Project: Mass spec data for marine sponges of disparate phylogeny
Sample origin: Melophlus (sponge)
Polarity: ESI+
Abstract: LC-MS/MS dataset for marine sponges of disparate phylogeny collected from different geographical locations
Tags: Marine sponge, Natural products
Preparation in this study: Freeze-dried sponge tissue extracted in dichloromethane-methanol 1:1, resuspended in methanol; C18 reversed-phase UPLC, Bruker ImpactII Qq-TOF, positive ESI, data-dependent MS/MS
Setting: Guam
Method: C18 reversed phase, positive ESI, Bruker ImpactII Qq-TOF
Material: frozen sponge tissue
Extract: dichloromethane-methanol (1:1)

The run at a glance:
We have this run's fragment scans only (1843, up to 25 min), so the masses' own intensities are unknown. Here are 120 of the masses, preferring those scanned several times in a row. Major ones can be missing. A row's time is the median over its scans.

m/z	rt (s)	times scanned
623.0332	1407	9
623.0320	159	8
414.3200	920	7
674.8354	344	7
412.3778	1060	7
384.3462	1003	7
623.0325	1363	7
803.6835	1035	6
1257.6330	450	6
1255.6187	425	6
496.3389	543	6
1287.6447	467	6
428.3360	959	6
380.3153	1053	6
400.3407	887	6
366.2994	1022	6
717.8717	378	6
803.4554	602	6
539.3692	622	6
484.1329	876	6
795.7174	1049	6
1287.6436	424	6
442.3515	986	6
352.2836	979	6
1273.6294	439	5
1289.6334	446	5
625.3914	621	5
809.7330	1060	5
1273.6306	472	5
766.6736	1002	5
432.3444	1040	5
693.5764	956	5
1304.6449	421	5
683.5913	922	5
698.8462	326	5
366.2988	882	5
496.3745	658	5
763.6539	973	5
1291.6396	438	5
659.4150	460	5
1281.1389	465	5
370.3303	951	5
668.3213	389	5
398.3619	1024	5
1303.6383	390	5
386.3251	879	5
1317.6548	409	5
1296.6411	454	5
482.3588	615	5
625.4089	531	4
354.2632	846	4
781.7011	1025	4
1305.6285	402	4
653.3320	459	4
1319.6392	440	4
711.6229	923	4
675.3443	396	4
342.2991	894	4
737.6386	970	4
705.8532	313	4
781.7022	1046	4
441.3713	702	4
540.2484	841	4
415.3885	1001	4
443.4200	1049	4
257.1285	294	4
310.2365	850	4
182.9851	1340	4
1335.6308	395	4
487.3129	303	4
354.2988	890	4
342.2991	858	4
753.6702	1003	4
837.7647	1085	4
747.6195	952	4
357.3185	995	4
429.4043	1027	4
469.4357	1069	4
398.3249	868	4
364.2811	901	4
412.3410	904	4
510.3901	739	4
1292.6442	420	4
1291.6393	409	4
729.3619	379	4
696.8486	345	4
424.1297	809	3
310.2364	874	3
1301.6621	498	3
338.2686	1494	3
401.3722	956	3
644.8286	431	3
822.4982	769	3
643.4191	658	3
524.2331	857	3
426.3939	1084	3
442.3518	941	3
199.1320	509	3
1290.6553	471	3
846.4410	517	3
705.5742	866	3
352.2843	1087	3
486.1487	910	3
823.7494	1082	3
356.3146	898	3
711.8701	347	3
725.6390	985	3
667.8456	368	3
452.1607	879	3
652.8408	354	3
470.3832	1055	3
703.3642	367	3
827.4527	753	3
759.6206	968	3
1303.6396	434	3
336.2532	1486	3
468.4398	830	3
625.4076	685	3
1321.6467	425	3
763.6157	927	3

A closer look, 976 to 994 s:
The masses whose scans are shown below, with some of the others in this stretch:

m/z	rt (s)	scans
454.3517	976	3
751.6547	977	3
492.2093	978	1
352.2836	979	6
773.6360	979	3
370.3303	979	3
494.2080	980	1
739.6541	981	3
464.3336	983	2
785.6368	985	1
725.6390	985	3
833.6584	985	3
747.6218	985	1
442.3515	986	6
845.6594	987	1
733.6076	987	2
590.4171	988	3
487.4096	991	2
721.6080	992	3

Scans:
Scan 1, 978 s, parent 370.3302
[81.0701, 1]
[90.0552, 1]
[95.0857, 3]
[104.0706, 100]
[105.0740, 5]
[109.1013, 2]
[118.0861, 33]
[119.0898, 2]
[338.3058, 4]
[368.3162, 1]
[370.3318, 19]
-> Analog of FA 18:1 amide of valine; mass difference -12.0000, -C. So [M+H]+ of C22H43NO3. The link is tentative.
Peaks: 81.0701 C6H9+ | 95.0857 C7H11+ | 104.0706 C4H10NO2+ | 109.1013 C8H13+ | 118.0861 C5H12NO2+ | 370.3318 C22H44NO3+ precursor

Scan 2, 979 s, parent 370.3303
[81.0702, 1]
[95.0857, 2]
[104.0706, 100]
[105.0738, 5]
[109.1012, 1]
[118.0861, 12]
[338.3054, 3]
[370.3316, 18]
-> Ion formula C22H44NO3+; adduct and structure open.
Peaks: 104.0706 C4H10NO2+ | 118.0861 C5H12NO2+ | 370.3316 C22H44NO3+ precursor

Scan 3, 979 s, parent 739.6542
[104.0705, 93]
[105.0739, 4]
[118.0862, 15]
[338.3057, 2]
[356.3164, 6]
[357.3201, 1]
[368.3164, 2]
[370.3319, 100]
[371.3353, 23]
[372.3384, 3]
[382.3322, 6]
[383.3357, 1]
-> Comes out with scan 1, and the two masses fit one molecule, C22H43NO3, as [M+H]+ there and [2M+H]+ here. That would make the ion C44H87N2O6+.
Peaks: 104.0705 C4H10NO2+ | 118.0862 C5H12NO2+ | 356.3164 C21H42NO3+ | 370.3319 C22H44NO3+ | 382.3322 C23H44NO3+

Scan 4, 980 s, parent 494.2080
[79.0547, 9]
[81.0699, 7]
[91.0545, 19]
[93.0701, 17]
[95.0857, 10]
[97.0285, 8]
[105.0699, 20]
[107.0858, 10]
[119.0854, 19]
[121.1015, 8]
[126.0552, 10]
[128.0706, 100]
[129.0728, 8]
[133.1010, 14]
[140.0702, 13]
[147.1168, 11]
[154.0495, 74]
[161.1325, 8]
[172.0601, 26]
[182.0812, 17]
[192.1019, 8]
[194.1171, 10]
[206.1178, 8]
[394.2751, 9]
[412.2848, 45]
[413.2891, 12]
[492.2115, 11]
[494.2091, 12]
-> Fragments with one fitting formula: 161.1325 C12H17+, 154.0495 C7H8NO3+, 147.1168 C11H15+, 140.0702 C7H10NO2+, 133.1010 C10H13+, 128.0706 C6H10NO2+, 126.0552 C6H8NO2+, 121.1015 C9H13+, 119.0854 C9H11+, 107.0858 C8H11+, 105.0699 C8H9+, 97.0285 C5H5O2+, 95.0857 C7H11+, 93.0701 C7H9+, 91.0545 C7H7+, 81.0699 C6H9+, 79.0547 C6H7+. Commonly read as 91.0545 (benzyl or tropylium), though other structures fit. No formula scored well. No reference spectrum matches.

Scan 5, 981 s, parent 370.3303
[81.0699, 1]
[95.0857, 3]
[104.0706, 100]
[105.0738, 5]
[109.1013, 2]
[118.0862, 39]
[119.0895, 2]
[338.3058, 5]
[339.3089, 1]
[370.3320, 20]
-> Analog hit: FA 18:1 amide of valine | [M+H]+ | delta -12.0000 | -C. That gives C22H43NO3 ([M+H]+). The formula is firmer than the structure.
Peaks: 81.0699 C6H9+ | 95.0857 C7H11+ | 104.0706 C4H10NO2+ | 109.1013 C8H13+ | 118.0862 C5H12NO2+ | 370.3320 C22H44NO3+ precursor

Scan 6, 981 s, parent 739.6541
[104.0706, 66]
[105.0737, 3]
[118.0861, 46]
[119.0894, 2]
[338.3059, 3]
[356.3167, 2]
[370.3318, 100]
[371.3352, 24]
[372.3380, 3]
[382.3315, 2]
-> Elutes with scan 1, and together they fit one molecule, C22H43NO3, as [M+H]+ there and [2M+H]+ here. The ion is then C44H87N2O6+.
Peaks: 104.0706 C4H10NO2+ | 118.0861 C5H12NO2+ | 370.3318 C22H44NO3+

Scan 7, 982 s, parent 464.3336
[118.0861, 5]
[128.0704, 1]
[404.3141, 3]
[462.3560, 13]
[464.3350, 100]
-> Tentative composition C25H47NNaO5+. This ion alone may not settle the call.

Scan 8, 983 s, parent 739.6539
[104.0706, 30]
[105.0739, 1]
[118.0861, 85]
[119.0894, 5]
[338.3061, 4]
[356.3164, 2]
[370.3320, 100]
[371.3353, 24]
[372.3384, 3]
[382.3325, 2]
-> Appears at about the same time as scan 1, and together they fit one molecule, C22H43NO3, as [M+H]+ there and [2M+H]+ here. So this ion is probably C44H87N2O6+.
Peaks: 104.0706 C4H10NO2+ | 118.0861 C5H12NO2+ | 370.3320 C22H44NO3+

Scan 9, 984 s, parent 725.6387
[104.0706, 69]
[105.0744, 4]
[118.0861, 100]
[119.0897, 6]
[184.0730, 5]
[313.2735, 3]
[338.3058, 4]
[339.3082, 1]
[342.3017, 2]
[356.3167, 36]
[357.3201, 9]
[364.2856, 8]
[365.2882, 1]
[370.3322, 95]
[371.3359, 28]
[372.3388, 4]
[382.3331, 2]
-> Fragments with one fitting formula: 118.0861 C5H12NO2+, 104.0706 C4H10NO2+. No formula scored well. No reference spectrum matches.

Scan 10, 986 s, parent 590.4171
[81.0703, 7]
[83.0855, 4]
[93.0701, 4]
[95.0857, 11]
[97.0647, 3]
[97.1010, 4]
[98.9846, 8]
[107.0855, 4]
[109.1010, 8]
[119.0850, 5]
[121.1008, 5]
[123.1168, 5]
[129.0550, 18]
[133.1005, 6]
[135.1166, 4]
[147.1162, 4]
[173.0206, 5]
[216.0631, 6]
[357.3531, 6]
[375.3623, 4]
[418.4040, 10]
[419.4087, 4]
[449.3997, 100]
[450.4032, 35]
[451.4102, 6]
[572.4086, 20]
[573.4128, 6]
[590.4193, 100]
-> Ion C31H61NO7P+, likely [M+H]+ of C31H60NO7P; structure open. Likely class: Glycerophospholipids.
Peaks: 81.0703 C6H9+ | 83.0855 C6H11+ | 93.0701 C7H9+ | 95.0857 C7H11+ | 97.1010 C7H13+ | 98.9846 H4O4P+ | 109.1010 C8H13+ | 119.0850 C9H11+ | 121.1008 C9H13+ | 123.1168 C9H15+ | 129.0550 C6H9O3+ | 133.1005 C10H13+ | 135.1166 C10H15+ | 147.1162 C11H15+ | 173.0206 C3H10O6P+ | 216.0631 C5H15NO6P+ | 375.3623 C26H47O+ | 418.4040 C28H52NO+ | 449.3997 C29H53O3+ | 572.4086 C31H59NO6P+ loss of H2O | 590.4193 C31H61NO7P+ precursor

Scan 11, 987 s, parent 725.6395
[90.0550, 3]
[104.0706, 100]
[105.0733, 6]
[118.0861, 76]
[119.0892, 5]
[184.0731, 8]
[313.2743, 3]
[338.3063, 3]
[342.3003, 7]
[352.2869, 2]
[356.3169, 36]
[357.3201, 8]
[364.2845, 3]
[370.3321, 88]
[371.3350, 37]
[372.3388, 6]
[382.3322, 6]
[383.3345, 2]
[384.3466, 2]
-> Fragments with one fitting formula: 118.0861 C5H12NO2+, 104.0706 C4H10NO2+. No formula scored well. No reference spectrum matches.

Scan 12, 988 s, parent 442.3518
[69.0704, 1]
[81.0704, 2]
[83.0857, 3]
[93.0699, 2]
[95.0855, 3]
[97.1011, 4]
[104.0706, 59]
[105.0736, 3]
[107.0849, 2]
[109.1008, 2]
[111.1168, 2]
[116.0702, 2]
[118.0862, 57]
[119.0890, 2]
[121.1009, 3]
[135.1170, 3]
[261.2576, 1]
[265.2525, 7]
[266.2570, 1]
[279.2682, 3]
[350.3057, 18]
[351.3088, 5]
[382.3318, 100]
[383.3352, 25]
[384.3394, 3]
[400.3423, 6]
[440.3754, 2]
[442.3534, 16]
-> Ion C25H48NO5+, likely [M+H]+ of C25H47NO5; structure open. Likely class: Carboxylic acids and derivatives.
Peaks: 104.0706 C4H10NO2+ | 118.0862 C5H12NO2+ | 265.2525 C18H33O+ | 350.3057 C22H40NO2+ loss of C3H8O3 | 382.3318 C23H44NO3+ loss of C2H4O2 | 400.3423 C23H46NO4+ loss of C2H2O | 442.3534 C25H48NO5+ precursor

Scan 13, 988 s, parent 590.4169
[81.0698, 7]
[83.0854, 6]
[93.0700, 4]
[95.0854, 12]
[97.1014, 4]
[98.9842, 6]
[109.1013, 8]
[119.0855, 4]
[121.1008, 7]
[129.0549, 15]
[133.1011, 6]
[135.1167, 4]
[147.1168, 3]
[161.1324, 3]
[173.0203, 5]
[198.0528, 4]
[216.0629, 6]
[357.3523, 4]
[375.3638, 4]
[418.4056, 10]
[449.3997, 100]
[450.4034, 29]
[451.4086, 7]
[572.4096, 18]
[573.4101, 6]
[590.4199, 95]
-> Ion formula C31H61NO7P+; adduct and structure open. Likely class: Glycerophospholipids.
Peaks: 81.0698 C6H9+ | 83.0854 C6H11+ | 95.0854 C7H11+ | 97.1014 C7H13+ | 98.9842 H4O4P+ | 109.1013 C8H13+ | 119.0855 C9H11+ | 121.1008 C9H13+ | 129.0549 C6H9O3+ | 133.1011 C10H13+ | 173.0203 C3H10O6P+ | 216.0629 C5H15NO6P+ | 357.3523 C26H45+ | 449.3997 C29H53O3+ | 590.4199 C31H61NO7P+ precursor

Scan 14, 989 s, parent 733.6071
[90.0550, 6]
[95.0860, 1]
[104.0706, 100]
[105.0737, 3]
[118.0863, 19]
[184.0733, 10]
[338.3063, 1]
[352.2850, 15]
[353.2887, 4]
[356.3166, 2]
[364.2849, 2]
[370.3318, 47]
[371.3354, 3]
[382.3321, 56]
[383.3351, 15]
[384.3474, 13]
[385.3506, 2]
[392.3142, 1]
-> Fragments with one fitting formula: 118.0863 C5H12NO2+, 104.0706 C4H10NO2+, 90.0550 C3H8NO2+. No formula scored well. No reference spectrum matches.

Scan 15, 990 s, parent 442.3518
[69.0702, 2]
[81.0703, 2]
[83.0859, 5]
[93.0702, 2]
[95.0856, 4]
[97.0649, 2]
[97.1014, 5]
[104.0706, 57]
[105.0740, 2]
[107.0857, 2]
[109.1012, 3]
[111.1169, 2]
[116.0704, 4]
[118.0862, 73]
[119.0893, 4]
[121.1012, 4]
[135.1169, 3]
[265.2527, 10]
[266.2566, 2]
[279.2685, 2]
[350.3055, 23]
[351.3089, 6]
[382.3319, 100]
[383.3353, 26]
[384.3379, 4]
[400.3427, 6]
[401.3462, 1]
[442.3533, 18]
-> Ion C25H48NO5+, likely [M+H]+ of C25H47NO5; structure open.
Peaks: 83.0859 C6H11+ | 97.1014 C7H13+ | 104.0706 C4H10NO2+ | 118.0862 C5H12NO2+ | 121.1012 C9H13+ | 265.2527 C18H33O+ | 350.3055 C22H40NO2+ loss of C3H8O3 | 382.3319 C23H44NO3+ loss of C2H4O2 | 400.3427 C23H46NO4+ loss of C2H2O | 442.3533 C25H48NO5+ precursor

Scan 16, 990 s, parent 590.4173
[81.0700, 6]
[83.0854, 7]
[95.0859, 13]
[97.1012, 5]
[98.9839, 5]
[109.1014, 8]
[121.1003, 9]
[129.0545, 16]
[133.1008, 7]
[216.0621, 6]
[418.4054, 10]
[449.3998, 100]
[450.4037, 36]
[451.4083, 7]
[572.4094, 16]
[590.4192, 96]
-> Ion C31H61NO7P+, likely [M+H]+ of C31H60NO7P; structure open. Likely class: Glycerophospholipids.
Peaks: 81.0700 C6H9+ | 83.0854 C6H11+ | 95.0859 C7H11+ | 97.1012 C7H13+ | 98.9839 H4O4P+ | 109.1014 C8H13+ | 121.1003 C9H13+ | 129.0545 C6H9O3+ | 133.1008 C10H13+ | 216.0621 C5H15NO6P+ | 418.4054 C28H52NO+ | 449.3998 C29H53O3+ | 590.4192 C31H61NO7P+ precursor

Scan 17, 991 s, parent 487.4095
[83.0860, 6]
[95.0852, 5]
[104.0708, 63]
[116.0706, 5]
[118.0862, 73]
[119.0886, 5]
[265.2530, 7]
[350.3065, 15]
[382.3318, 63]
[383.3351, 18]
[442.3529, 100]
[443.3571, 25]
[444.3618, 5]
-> Tentative composition C27H55N2O5+.
Peaks: 83.0860 C6H11+ | 95.0852 C7H11+ | 104.0708 C4H10NO2+ | 116.0706 C5H10NO2+ | 118.0862 C5H12NO2+ | 265.2530 C18H33O+ | 382.3318 C23H44NO3+ | 442.3529 C25H48NO5+ loss of C2H7N

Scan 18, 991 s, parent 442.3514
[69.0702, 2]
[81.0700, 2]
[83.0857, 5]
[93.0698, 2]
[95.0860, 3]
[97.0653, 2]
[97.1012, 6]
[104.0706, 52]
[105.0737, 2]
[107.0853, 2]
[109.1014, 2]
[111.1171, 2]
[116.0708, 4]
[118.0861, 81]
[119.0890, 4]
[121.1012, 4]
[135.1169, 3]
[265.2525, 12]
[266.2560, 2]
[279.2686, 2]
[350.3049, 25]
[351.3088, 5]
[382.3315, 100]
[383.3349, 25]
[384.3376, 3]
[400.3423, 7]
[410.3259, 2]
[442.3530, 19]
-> Ion C25H48NO5+, likely [M+H]+ of C25H47NO5; structure open.
Peaks: 83.0857 C6H11+ | 97.1012 C7H13+ | 104.0706 C4H10NO2+ | 118.0861 C5H12NO2+ | 265.2525 C18H33O+ | 350.3049 C22H40NO2+ loss of C3H8O3 | 382.3315 C23H44NO3+ loss of C2H4O2 | 400.3423 C23H46NO4+ loss of C2H2O | 442.3530 C25H48NO5+ precursor

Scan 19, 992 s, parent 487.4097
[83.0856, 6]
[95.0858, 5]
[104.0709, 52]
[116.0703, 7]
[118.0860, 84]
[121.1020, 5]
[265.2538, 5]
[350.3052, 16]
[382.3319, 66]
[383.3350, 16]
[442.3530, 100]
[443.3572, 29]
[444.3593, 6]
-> Tentative composition C27H55N2O5+.
Peaks: 83.0856 C6H11+ | 95.0858 C7H11+ | 104.0709 C4H10NO2+ | 116.0703 C5H10NO2+ | 118.0860 C5H12NO2+ | 382.3319 C23H44NO3+ | 442.3530 C25H48NO5+ loss of C2H7N

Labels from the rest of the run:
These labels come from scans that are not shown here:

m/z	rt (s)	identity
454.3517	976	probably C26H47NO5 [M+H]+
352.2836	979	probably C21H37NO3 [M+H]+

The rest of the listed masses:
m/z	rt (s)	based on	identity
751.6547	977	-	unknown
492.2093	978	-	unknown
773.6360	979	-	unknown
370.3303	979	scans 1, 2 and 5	probably C22H43NO3 [M+H]+
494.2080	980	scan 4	unknown
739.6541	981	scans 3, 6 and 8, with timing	probably [2M+H]+ of the molecule that gives 370.3303 (C22H43NO3)
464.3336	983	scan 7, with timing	probably [M+Na]+ of the molecule that gives 442.3515 (C25H47NO5)
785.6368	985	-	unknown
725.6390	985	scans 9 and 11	unknown
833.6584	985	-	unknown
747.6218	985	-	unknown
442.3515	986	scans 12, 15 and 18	probably C25H47NO5 [M+H]+
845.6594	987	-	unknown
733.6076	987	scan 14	unknown
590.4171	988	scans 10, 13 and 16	probably C31H60NO7P [M+H]+
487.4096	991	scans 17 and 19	tentatively C27H55N2O5+
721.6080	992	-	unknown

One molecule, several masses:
- At 979 s, 2 masses probably come from one molecule, C22H43NO3: 370.3303 [M+H]+ and 739.6541 [2M+H]+.
- At 986 s, 2 masses probably come from one molecule, C25H47NO5: 442.3515 [M+H]+ and 464.3336 [M+Na]+.